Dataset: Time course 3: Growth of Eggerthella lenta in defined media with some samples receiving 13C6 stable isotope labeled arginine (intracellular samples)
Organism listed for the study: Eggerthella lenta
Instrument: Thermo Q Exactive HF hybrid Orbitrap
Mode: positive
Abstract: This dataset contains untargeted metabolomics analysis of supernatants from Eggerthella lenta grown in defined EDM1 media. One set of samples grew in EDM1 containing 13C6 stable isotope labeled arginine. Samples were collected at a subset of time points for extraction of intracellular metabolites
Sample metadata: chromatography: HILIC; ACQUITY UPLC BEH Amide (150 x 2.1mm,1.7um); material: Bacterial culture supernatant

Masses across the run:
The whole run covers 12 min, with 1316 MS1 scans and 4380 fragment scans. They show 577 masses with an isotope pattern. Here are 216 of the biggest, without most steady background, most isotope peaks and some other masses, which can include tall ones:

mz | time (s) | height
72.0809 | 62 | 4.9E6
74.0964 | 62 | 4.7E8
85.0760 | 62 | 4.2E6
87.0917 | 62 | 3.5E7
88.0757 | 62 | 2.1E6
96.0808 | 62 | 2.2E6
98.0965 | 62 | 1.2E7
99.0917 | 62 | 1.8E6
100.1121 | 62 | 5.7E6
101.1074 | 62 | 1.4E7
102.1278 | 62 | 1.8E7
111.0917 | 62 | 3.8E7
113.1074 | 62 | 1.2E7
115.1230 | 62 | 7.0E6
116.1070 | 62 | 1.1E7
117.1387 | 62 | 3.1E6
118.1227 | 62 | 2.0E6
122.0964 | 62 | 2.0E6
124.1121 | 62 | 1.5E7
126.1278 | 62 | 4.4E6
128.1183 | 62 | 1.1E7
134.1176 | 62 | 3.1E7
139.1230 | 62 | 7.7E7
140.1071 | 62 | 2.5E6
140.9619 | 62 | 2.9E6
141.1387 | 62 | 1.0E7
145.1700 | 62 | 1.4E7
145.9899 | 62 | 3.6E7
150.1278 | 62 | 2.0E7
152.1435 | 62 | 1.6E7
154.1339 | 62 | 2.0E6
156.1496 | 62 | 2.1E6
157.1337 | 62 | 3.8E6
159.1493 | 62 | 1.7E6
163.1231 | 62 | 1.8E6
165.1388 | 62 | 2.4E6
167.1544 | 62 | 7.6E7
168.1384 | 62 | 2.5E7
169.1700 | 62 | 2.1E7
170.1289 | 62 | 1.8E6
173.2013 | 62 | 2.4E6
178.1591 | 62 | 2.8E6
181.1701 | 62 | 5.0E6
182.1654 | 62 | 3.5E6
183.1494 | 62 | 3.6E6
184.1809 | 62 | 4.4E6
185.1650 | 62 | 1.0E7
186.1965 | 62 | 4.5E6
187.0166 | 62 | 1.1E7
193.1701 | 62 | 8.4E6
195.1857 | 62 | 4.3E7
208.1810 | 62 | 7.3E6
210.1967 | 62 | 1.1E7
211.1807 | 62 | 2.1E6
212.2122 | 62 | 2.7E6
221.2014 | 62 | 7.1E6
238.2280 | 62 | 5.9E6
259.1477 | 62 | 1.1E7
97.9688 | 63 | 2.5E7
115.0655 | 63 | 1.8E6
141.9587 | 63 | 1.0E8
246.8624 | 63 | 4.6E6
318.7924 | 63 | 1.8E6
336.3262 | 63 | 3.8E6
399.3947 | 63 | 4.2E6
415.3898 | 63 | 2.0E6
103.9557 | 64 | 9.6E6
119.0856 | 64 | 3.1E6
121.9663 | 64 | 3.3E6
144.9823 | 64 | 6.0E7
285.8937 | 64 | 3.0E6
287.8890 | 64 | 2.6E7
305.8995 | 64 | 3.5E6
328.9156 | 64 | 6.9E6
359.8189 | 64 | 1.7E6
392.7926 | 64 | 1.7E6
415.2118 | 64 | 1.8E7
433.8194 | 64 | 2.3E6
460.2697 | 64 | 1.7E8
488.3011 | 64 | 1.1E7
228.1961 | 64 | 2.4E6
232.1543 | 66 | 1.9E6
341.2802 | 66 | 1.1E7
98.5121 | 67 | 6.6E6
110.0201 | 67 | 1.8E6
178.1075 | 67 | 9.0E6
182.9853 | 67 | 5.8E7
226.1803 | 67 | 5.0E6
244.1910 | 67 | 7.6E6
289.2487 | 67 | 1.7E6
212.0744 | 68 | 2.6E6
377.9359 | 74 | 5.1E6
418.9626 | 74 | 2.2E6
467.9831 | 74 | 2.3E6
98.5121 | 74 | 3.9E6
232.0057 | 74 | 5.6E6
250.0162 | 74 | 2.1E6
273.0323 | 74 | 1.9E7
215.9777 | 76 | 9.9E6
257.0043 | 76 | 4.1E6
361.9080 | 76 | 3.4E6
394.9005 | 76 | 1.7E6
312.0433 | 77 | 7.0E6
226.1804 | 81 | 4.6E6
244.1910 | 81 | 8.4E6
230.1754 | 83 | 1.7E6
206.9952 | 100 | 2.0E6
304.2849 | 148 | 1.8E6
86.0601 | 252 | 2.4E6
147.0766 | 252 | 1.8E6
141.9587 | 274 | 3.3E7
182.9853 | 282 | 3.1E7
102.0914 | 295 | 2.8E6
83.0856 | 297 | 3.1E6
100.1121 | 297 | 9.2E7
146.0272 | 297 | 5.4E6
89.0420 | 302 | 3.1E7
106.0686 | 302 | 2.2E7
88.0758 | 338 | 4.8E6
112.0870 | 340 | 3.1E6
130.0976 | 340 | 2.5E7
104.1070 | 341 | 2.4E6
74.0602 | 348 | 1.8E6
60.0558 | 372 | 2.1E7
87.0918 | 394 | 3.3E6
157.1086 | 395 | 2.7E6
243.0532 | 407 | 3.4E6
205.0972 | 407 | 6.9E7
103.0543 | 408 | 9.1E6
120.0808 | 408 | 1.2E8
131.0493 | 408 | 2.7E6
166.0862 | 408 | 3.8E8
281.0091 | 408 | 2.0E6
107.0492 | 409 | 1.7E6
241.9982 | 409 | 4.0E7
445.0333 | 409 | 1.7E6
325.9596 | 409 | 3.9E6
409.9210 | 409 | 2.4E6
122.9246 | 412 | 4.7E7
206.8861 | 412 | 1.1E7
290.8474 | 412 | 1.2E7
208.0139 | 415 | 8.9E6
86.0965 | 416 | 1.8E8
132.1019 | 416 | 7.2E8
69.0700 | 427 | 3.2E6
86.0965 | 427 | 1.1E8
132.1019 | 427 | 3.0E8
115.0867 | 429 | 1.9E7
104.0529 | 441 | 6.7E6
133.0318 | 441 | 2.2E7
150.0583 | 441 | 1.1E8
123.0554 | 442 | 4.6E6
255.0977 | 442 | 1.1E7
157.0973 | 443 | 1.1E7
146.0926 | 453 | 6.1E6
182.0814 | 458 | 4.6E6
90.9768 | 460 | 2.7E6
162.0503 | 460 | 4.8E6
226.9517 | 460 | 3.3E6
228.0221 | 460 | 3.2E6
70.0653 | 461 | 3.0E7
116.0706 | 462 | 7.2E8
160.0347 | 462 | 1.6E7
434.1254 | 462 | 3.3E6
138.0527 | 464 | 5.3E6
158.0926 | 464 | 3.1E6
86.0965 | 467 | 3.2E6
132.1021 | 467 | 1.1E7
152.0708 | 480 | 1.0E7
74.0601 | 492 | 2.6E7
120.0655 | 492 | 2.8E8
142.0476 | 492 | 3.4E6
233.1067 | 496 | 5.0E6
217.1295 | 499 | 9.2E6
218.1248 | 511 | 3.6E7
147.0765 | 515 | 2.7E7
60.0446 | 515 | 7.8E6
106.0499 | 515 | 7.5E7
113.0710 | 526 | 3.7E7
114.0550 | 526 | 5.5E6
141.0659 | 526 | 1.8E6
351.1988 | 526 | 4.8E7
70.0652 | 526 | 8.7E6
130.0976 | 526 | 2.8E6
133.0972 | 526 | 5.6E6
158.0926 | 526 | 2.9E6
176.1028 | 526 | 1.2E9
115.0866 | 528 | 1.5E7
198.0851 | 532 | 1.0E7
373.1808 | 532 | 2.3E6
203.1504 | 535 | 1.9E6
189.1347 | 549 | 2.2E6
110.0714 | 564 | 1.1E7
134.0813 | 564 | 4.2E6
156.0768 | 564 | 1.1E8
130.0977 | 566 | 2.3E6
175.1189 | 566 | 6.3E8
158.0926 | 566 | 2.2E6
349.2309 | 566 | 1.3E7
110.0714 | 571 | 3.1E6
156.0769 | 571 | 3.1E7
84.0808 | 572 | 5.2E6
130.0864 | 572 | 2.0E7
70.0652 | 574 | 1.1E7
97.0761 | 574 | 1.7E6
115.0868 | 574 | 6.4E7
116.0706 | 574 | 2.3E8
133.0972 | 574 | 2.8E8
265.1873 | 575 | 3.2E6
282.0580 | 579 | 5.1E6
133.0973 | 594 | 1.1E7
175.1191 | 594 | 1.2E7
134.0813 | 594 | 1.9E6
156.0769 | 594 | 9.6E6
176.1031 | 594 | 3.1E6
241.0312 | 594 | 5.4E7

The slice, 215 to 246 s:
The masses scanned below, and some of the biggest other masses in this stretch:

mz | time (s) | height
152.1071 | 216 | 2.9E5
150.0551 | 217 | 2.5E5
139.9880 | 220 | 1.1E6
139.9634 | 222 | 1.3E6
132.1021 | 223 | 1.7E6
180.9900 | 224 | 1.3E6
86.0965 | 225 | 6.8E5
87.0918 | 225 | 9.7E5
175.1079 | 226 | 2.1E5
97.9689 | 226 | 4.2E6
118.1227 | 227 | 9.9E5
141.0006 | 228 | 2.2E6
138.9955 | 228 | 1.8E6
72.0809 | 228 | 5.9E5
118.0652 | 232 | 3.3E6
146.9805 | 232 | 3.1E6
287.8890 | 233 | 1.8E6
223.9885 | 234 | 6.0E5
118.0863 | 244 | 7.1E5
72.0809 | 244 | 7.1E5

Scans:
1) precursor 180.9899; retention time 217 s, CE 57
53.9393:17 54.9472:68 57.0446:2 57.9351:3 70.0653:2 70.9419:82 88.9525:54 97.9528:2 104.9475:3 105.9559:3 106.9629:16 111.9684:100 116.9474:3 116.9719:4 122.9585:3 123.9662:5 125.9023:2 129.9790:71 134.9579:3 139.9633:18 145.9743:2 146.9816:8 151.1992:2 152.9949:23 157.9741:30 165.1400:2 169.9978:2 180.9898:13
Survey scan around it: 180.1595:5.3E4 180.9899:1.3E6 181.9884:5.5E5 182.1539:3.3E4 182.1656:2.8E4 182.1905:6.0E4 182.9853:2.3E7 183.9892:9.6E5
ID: Reads as inorganic or metal-containing ion.

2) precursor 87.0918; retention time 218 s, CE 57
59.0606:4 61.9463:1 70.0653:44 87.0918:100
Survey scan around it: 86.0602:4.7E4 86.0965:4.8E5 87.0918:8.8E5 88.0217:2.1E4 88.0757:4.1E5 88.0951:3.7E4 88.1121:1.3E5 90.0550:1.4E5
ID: Ion C4H11N2+, likely [M+H]+ of C4H10N2; structure open.
Peaks: 59.0606 C2H7N2+ | 70.0653 C4H8N+ | 87.0918 precursor

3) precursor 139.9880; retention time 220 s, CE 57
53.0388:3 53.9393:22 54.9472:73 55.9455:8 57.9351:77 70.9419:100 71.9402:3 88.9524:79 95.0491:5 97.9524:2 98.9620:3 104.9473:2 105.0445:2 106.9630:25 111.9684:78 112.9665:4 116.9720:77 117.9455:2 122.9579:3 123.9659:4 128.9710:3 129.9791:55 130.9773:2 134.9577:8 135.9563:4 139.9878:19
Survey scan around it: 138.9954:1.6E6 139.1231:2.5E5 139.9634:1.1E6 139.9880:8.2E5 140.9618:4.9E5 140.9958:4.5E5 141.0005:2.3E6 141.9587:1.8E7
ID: Reads as inorganic or metal-containing ion. The spectrum may be mixed.

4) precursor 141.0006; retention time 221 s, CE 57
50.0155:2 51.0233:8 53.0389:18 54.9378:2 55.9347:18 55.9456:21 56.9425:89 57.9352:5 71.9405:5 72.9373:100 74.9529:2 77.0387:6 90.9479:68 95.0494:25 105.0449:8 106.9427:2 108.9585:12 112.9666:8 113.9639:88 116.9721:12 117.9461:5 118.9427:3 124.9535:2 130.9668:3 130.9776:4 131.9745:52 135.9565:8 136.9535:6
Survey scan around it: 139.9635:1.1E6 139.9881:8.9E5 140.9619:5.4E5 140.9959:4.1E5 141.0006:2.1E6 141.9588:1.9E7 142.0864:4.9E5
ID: Reads as inorganic or metal-containing ion.

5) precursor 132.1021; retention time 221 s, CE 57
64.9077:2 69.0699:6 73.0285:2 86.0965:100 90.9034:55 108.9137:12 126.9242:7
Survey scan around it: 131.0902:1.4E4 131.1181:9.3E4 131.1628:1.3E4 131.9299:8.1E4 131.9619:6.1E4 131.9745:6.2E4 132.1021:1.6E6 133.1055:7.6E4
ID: [M+H]+ of C6H13NO2; a weak lead is Leucine, CC(C)CC(N)C(=O)O or something close to it. Likely class: Carboxylic acids and derivatives.
Peaks: 69.0699 C5H9+ | 86.0965 C5H12N+

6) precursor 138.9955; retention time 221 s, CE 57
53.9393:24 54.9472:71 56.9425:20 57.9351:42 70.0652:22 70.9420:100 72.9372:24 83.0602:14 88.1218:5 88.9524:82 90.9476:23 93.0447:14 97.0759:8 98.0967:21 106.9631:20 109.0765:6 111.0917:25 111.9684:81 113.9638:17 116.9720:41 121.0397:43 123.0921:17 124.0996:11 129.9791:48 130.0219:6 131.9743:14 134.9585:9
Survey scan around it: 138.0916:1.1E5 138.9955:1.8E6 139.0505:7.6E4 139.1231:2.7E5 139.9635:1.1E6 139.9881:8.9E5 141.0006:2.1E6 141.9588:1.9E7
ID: Reads as inorganic or metal-containing ion.

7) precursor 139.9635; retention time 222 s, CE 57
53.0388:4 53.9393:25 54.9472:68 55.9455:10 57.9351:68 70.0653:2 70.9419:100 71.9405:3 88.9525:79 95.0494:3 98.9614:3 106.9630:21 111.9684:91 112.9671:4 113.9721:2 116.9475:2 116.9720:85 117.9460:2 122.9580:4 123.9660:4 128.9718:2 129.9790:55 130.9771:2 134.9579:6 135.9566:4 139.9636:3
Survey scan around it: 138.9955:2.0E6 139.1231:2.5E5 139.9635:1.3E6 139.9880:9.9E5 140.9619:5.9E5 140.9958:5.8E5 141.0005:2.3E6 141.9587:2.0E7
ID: Reads as inorganic or metal-containing ion.

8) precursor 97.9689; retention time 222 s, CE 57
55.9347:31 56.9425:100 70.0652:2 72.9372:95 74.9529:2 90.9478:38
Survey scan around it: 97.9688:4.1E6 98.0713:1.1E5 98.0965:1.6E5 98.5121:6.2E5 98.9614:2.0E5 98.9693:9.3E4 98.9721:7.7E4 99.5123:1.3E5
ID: Reads as inorganic or metal-containing ion.

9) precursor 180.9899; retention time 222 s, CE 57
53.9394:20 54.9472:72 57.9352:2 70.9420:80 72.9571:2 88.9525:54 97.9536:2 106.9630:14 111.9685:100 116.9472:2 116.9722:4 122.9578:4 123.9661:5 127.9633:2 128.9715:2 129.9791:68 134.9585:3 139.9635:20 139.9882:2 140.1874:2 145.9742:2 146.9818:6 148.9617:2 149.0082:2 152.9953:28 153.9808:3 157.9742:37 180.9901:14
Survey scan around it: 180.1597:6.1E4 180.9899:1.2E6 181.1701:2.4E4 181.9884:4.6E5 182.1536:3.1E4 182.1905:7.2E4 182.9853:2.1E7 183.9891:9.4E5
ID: Reads as inorganic or metal-containing ion.

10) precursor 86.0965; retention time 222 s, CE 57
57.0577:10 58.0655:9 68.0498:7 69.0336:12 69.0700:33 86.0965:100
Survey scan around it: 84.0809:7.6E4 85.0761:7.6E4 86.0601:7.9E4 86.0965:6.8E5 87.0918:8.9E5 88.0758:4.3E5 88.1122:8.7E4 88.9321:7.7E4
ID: Ion C5H12N+, likely [M+H]+ of C5H11N; structure open.
Peaks: 58.0655 C3H8N+ | 69.0700 C5H9+ | 86.0965 precursor
Candidates for C5H11N [M+H]+, with the chance of each: Piperidine, C1CCNCC1: 10% | 3-methylbutan-1-imine, CC(C)CC=N: 10% | 2-methylbutan-1-imine, CCC(C)C=N: 4% | not listed: 76%

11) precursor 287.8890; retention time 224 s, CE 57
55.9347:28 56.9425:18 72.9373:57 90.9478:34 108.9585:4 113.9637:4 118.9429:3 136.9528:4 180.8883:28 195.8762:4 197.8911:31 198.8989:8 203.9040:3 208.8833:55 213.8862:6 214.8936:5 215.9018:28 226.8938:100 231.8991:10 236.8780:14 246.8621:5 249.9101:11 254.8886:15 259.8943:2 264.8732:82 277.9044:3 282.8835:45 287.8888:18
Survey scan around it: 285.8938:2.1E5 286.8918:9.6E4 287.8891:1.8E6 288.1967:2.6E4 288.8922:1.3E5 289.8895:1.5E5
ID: Reads as inorganic or metal-containing ion.

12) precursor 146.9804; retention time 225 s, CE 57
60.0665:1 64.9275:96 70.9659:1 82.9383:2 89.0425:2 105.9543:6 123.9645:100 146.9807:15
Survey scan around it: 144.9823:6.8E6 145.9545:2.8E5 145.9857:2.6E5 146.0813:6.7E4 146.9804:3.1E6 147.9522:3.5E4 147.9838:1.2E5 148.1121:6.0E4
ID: Reads as inorganic or metal-containing ion.

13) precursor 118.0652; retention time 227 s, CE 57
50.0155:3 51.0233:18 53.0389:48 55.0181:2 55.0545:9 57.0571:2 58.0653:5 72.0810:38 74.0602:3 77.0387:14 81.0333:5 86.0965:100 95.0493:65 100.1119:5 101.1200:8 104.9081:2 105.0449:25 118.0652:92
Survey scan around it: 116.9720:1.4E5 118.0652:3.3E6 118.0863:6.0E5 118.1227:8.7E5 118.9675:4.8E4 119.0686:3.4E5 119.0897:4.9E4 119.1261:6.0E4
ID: Composition C8H8N+; not identified further. Much of the strong signal is not assigned to this ion.

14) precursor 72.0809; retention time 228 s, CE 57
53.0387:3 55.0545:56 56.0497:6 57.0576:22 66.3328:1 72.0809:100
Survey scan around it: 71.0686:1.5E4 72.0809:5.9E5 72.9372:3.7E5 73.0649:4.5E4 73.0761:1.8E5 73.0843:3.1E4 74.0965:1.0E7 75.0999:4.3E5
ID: Ion C4H10N+, likely [M+H]+ of C4H9N; structure open.
Peaks: 55.0545 C4H7+ | 56.0497 C3H6N+ | 72.0809 precursor
Candidates, with the chance of each: Pyrrolidine, C1CCNC1 as [M+H]+: 25% | 1-amino-2-methylpropan-2-ol, CC(C)(O)CN as [M+H-H2O]+: 5% | not listed: 70%

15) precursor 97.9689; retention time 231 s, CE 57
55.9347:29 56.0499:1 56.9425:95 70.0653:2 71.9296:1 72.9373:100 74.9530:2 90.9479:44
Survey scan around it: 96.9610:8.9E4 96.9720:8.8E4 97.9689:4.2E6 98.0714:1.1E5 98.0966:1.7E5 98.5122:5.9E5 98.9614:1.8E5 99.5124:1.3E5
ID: Reads as inorganic or metal-containing ion.

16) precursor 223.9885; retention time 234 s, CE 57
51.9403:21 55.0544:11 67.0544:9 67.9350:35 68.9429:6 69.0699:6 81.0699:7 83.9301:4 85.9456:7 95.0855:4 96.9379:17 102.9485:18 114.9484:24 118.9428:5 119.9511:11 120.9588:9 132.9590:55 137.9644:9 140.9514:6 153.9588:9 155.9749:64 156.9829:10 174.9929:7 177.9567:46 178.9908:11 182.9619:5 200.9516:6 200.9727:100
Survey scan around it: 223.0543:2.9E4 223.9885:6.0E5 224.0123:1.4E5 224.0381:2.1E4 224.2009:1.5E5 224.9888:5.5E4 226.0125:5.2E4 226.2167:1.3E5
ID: Reads as inorganic or metal-containing ion.

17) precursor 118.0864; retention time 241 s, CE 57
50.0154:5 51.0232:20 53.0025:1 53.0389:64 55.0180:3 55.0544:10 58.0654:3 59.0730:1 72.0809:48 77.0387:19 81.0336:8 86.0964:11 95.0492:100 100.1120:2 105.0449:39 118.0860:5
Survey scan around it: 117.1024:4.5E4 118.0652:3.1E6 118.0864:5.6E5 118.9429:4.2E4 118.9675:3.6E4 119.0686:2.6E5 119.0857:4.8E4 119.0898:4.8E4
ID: Composition C5H12NO2+; not identified further. The spectrum may be mixed.

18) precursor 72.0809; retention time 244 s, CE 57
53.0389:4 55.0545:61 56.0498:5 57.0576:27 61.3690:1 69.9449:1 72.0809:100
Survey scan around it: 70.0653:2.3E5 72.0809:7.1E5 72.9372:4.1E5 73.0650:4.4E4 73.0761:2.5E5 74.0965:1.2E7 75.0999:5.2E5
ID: Ion C4H10N+, likely [M+H]+ of C4H9N; structure open.
Peaks: 55.0545 C4H7+ | 56.0498 C3H6N+ | 72.0809 precursor
Candidates, with the chance of each: Pyrrolidine, C1CCNC1 as [M+H]+: 24% | 1-amino-2-methylpropan-2-ol, CC(C)(O)CN as [M+H-H2O]+: 5% | not listed: 71%

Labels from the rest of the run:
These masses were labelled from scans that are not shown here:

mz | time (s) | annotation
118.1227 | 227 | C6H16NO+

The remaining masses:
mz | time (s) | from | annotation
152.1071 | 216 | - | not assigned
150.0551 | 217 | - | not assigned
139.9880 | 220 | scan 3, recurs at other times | probably an inorganic or metal-containing ion (perhaps background, or a peak's tail)
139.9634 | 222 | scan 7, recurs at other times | probably an inorganic or metal-containing ion (perhaps background, or a peak's tail)
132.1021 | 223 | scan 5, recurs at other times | tentatively Leucine or an isomer, C6H13NO2 [M+H]+ (perhaps background, or a peak's tail)
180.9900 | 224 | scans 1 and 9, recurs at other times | probably an inorganic or metal-containing ion (perhaps background, or a peak's tail)
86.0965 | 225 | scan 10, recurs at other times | probably C5H11N [M+H]+ (perhaps background, or a peak's tail)
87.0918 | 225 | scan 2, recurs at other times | probably C4H10N2 [M+H]+ (perhaps background, or a peak's tail)
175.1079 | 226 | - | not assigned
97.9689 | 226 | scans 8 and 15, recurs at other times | probably an inorganic or metal-containing ion (perhaps background, or a peak's tail)
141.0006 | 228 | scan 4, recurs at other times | probably an inorganic or metal-containing ion (perhaps background, or a peak's tail)
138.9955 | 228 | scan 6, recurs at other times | probably an inorganic or metal-containing ion (perhaps background, or a peak's tail)
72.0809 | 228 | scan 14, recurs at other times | probably C4H9N [M+H]+ (perhaps background, or a peak's tail)
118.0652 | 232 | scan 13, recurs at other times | probably C8H8N+ (the spectrum may be mixed) (perhaps background, or a peak's tail)
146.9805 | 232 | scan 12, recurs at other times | probably an inorganic or metal-containing ion (perhaps background, or a peak's tail)
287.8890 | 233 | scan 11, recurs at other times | probably an inorganic or metal-containing ion (perhaps background, or a peak's tail)
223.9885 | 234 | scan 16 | probably an inorganic or metal-containing ion
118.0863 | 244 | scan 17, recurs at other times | probably C5H12NO2+ (the spectrum may be mixed) (perhaps background, or a peak's tail)
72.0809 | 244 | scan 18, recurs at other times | probably C4H9N [M+H]+ (perhaps background, or a peak's tail)